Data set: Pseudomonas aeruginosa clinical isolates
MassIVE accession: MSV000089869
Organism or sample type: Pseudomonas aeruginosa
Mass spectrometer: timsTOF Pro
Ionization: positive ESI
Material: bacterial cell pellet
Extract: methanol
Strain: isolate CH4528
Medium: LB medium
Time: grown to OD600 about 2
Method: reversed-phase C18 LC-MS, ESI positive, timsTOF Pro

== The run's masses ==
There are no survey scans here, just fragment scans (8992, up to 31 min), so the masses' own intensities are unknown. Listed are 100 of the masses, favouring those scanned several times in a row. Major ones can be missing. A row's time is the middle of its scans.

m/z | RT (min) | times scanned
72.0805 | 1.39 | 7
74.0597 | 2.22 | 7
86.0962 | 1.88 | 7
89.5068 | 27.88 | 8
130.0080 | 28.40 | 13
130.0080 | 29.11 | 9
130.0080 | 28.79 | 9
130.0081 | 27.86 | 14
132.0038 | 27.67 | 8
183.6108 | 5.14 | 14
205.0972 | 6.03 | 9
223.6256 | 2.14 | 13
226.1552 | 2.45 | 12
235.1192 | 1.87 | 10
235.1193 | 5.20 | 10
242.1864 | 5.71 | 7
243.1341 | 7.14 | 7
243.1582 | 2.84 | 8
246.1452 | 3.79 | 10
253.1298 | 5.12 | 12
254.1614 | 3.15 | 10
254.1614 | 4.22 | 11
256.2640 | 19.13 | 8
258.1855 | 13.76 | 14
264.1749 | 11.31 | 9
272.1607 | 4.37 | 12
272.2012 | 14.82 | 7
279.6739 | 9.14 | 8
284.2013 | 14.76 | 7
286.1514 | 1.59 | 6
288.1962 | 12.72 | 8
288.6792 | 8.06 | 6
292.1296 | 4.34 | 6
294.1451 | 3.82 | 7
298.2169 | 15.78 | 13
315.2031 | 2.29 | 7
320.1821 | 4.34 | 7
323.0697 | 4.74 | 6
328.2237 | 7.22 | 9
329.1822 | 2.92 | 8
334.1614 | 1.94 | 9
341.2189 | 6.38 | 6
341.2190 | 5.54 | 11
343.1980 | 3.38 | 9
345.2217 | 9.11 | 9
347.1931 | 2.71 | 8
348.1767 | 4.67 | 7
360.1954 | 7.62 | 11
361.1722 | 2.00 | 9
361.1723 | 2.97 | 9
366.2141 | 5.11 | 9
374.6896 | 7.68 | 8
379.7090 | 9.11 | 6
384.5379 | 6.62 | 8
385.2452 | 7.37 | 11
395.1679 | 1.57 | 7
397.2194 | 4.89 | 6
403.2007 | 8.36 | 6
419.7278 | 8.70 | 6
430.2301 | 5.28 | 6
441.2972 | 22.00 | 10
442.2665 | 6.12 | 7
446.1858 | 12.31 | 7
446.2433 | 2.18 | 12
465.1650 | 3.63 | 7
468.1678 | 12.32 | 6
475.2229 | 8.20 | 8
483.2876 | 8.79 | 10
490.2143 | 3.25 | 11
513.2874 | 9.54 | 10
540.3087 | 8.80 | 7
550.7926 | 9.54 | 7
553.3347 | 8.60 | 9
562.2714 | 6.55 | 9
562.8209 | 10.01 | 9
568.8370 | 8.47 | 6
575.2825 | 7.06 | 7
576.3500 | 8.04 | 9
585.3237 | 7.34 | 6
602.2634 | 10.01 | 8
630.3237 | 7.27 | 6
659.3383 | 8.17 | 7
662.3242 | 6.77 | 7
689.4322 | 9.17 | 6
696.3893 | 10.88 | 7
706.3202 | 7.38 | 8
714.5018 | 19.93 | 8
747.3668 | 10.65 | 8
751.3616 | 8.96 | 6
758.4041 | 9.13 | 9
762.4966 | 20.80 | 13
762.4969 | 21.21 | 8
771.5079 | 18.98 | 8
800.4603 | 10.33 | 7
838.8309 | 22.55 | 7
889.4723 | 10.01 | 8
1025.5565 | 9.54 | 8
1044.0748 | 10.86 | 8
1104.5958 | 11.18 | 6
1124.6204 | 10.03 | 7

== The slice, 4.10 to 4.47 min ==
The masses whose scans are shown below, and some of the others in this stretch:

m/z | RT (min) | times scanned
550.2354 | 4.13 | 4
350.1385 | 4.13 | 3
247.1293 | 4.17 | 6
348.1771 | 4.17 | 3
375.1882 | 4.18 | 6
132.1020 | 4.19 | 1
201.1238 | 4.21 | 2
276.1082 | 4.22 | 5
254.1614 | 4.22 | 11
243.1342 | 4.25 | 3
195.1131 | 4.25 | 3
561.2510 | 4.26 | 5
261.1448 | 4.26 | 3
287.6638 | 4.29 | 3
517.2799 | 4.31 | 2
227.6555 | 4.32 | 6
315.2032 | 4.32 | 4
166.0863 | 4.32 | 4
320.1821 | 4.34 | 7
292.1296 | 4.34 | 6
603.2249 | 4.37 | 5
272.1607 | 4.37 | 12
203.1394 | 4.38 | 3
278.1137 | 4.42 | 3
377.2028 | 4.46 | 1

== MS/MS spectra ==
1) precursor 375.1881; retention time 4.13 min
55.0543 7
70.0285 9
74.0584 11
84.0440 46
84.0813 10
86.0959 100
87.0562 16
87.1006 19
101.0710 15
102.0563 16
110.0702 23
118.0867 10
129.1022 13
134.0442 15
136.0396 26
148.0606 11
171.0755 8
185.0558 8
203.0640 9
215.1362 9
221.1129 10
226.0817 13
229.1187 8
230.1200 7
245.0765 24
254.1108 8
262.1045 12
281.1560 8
C15H27N4O7+; most likely C15H26N4O7 as [M+H]+. No structure assigned. A better scan would help confirm this. Estimated probability 0.91.
Structure candidates for C15H26N4O7 [M+H]+, most likely first:
24% Leu-Asn-Glu, CC(C)CC(N)C(=O)NC(CC(N)=O)C(=O)NC(CCC(=O)O)C(=O)O
5% Ile-Asn-Glu, CCC(C)C(N)C(=O)NC(CC(N)=O)C(=O)NC(CCC(=O)O)C(=O)O
71% not listed

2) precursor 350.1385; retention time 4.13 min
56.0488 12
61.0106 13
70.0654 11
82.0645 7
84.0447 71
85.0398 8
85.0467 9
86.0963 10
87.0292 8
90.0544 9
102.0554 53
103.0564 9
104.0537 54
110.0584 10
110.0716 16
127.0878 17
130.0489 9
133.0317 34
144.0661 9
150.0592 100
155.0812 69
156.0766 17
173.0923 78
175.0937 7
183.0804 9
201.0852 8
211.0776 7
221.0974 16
[M+H]+ of C13H23N3O6S; a weak lead is Glu-Ala-Met, CSCCC(NC(=O)C(C)NC(=O)C(N)CCC(=O)O)C(=O)O or something close to it. Estimated probability 0.62. Class: Polypeptides.

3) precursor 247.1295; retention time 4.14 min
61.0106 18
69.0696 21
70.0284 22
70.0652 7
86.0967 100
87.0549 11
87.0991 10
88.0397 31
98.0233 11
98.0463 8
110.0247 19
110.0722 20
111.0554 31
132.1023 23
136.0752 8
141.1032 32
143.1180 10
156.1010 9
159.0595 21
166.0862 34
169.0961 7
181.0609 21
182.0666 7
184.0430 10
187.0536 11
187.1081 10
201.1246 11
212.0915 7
Fragment formulas: 166.0862 C9H12NO2+, 141.1032 C7H13N2O+, 132.1023 C6H14NO2+, 111.0554 C5H7N2O+, 88.0397 C3H6NO2+, 86.0967 C5H12N+. C10H19N2O5+; most likely C10H18N2O5 as [M+H]+. No structure assigned. Estimated probability 1.00. Class: Carboxylic acids and derivatives.
Structure candidates for C10H18N2O5 [M+H]+, most likely first:
28% Asp-Ile, CCC(C)C(NC(=O)C(N)CC(=O)O)C(=O)O
12% aspartylleucine, CC(C)CC(NC(=O)C(N)CC(=O)O)C(=O)O
60% not listed

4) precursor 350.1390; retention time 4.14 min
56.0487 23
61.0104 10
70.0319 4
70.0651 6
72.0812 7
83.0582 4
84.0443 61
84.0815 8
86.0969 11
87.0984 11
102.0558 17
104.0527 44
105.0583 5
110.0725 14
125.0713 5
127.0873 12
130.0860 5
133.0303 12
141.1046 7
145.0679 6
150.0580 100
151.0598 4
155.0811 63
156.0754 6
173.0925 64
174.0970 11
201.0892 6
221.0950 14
[M+H]+ of C13H23N3O6S; a weak lead is Glu-Ala-Met, CSCCC(NC(=O)C(C)NC(=O)C(N)CCC(=O)O)C(=O)O or something close to it. Estimated probability 0.62. Class: Polypeptides.

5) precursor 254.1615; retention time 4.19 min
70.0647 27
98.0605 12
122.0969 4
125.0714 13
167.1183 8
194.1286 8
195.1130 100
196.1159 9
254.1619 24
[M+H]+ of C11H19N5O2; a weak lead is Verpacamide A, NC(N)=NCCCC1NC(=O)C2CCCN2C1=O or something close to it. Estimated probability 0.52. Class: Carboxylic acids and derivatives.

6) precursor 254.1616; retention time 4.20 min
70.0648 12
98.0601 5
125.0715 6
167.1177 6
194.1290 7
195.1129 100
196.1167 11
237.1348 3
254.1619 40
[M+H]+ of C11H19N5O2; a weak lead is Verpacamide A, NC(N)=NCCCC1NC(=O)C2CCCN2C1=O or something close to it. Estimated probability 0.60. Class: Carboxylic acids and derivatives.

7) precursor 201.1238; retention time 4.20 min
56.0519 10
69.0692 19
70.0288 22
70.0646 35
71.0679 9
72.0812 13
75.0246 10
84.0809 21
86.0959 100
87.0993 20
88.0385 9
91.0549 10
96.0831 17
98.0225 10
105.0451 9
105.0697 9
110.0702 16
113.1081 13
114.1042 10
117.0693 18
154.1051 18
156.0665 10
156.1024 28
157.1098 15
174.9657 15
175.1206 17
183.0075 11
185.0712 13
Tentative composition C9H17N2O3+. Estimated probability 0.59. Class: Carboxylic acids and derivatives.

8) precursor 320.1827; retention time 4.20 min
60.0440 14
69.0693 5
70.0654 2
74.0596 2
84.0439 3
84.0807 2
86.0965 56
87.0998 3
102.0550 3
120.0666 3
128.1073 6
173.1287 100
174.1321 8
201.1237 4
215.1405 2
C13H26N3O6+; most likely C13H25N3O6 as [M+H]+. No structure assigned. Estimated probability 0.97. Class: Polypeptides.

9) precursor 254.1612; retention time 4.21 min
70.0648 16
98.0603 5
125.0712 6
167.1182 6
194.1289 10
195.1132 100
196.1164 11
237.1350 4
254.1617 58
Fragment formulas: 195.1132 C10H15N2O2+, 70.0648 C4H8N+. [M+H]+ of C11H19N5O2; a weak lead is Verpacamide A, NC(N)=NCCCC1NC(=O)C2CCCN2C1=O or something close to it. Estimated probability 0.60. Class: Carboxylic acids and derivatives.

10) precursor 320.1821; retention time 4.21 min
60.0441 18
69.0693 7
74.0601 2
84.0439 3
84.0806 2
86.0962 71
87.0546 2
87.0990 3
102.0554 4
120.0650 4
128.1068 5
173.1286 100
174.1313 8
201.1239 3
Fragment formulas: 173.1286 C8H17N2O2+, 86.0962 C5H12N+. C13H26N3O6+; most likely C13H25N3O6 as [M+H]+. No structure assigned. Estimated probability 0.99. Class: Polypeptides.

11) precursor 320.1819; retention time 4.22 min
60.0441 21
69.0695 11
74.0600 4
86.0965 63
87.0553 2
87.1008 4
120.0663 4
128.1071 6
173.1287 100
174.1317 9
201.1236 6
C13H26N3O6+; most likely C13H25N3O6 as [M+H]+. No structure assigned. Estimated probability 0.99. Class: Polypeptides.

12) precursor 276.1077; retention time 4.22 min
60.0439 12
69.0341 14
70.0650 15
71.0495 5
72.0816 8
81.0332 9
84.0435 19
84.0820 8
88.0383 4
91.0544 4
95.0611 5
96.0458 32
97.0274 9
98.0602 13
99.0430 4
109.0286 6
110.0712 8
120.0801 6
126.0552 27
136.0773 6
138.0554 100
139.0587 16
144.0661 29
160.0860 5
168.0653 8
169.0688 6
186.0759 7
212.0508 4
Assigned ions: 144.0661 C6H10NO3+, 138.0554 C7H8NO2+. The ion is C11H18NO7+. Estimated probability 1.00. Class: Organooxygen compounds.

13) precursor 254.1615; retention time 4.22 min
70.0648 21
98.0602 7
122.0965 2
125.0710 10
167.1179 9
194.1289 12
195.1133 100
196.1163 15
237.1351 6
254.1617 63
Assigned ions: 195.1133 C10H15N2O2+, 194.1289 C10H16N3O+, 125.0710 C6H9N2O+, 70.0648 C4H8N+. [M+H]+ of C11H19N5O2; a weak lead is Verpacamide A, NC(N)=NCCCC1NC(=O)C2CCCN2C1=O or something close to it. Estimated probability 0.59. Class: Carboxylic acids and derivatives.

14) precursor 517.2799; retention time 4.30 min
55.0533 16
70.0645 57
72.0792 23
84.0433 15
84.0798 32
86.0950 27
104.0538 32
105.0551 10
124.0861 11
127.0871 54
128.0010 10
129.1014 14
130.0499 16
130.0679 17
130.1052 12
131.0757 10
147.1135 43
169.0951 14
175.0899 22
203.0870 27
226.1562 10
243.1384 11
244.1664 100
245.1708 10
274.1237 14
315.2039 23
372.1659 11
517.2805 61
C22H41N6O6S+; most likely C22H40N6O6S as [M+H]+. No structure assigned. Estimated probability 0.91. Class: Polypeptides.
Structure candidates for C22H40N6O6S [M+H]+, most likely first:
16% CSCCC(NC(=O)C(C)N)C(=O)NC(C)C(=O)N1CCCC1C(=O)NC(CCCCN)C(=O)O (in silico)
84% not listed

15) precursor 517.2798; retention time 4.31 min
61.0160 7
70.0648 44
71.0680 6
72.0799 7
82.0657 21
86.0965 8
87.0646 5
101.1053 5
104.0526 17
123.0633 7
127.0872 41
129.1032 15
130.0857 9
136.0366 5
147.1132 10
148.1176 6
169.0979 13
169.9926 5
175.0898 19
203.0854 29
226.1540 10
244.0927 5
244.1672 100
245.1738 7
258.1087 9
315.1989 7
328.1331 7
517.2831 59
C22H41N6O6S+; most likely C22H40N6O6S as [M+H]+. No structure assigned. Estimated probability 0.92. Class: Polypeptides. A better scan would help confirm this.
Structure candidates for C22H40N6O6S [M+H]+, most likely first:
15% CSCCC(NC(=O)C(C)N)C(=O)NC(C)C(=O)N1CCCC1C(=O)NC(CCCCN)C(=O)O (in silico)
85% not listed

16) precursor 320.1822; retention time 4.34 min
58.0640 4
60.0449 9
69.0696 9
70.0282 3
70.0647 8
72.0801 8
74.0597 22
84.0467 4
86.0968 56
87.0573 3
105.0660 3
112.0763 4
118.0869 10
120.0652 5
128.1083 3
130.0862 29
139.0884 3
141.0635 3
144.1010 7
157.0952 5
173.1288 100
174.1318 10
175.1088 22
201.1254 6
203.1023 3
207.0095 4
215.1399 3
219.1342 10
C13H26N3O6+; most likely C13H25N3O6 as [M+H]+. No structure assigned. Estimated probability 0.96.

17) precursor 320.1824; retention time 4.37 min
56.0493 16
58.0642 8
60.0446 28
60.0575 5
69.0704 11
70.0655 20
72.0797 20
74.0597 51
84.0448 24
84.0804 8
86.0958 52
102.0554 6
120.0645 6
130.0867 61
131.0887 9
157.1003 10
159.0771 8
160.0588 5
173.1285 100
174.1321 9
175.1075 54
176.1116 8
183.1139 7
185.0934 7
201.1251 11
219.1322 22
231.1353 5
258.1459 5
Peaks explained: 173.1285 C8H17N2O2+, 130.0867 C6H12NO2+. C13H26N3O6+; most likely C13H25N3O6 as [M+H]+. No structure assigned. Estimated probability 0.95.

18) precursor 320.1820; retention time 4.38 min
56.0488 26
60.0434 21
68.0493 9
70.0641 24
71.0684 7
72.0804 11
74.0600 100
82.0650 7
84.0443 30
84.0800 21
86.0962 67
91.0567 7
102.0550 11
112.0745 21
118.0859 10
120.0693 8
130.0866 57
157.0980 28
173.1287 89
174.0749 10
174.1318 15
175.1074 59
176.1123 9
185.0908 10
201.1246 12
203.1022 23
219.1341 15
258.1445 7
C13H26N3O6+; most likely C13H25N3O6 as [M+H]+. No structure assigned. Estimated probability 0.96.

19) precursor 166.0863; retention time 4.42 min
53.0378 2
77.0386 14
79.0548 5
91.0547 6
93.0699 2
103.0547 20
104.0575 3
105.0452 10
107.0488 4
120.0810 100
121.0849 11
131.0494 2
Assigned product ions: 120.0810 C8H10N+, 103.0547 C8H7+, 77.0386 C6H5+. Neutral formula C9H11NO2 ([M+H]+); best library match Phenylalanine, SMILES NC(Cc1ccccc1)C(=O)O. Belongs to Organic acids and derivatives > Carboxylic acids and derivatives.

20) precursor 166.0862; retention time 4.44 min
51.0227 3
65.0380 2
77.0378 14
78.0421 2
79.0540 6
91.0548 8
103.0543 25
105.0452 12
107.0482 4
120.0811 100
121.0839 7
Peaks explained: 120.0811 C8H10N+, 103.0543 C8H7+, 91.0548 C7H7+, 79.0540 C6H7+, 77.0378 C6H5+. [M+H]+ of Phenylalanine (C9H11NO2); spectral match. NC(Cc1ccccc1)C(=O)O. Belongs to Organic acids and derivatives > Carboxylic acids and derivatives.

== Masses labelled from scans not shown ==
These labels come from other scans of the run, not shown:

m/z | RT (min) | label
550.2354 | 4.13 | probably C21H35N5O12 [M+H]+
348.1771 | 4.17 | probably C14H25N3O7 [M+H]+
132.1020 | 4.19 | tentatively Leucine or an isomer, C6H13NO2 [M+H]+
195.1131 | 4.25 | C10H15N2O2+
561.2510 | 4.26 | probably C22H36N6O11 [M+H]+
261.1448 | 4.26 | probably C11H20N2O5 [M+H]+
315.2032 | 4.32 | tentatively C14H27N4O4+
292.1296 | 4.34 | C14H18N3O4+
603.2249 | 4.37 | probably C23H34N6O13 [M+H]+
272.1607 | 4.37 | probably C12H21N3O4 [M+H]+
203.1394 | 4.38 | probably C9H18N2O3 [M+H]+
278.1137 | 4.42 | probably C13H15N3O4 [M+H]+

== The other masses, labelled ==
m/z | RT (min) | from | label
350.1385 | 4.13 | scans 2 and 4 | tentatively Glu-Ala-Met or an isomer, C13H23N3O6S [M+H]+
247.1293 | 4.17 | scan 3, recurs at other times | probably C10H18N2O5 [M+H]+ (perhaps background, or a peak's tail)
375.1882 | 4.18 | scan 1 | probably C15H26N4O7 [M+H]+
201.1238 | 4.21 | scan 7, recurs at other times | tentatively C9H17N2O3+ (perhaps background, or a peak's tail)
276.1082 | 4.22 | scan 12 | C11H18NO7+
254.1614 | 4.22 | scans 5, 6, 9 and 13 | tentatively Verpacamide A or an isomer, C11H19N5O2 [M+H]+
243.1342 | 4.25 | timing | probably [M+H-H2O]+ of the molecule that gives 261.1448 (C11H20N2O5)
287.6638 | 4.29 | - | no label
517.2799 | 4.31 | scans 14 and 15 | probably C22H40N6O6S [M+H]+
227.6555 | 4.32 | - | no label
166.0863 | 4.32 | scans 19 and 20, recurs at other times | putatively Phenylalanine, C9H11NO2 [M+H]+ (perhaps background, or a peak's tail)
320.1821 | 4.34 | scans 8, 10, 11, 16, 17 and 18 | probably C13H25N3O6 [M+H]+
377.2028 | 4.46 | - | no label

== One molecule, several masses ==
- At 4.26 min, 2 masses probably come from one molecule, C11H20N2O5: 261.1448 [M+H]+ and 243.1342 [M+H-H2O]+.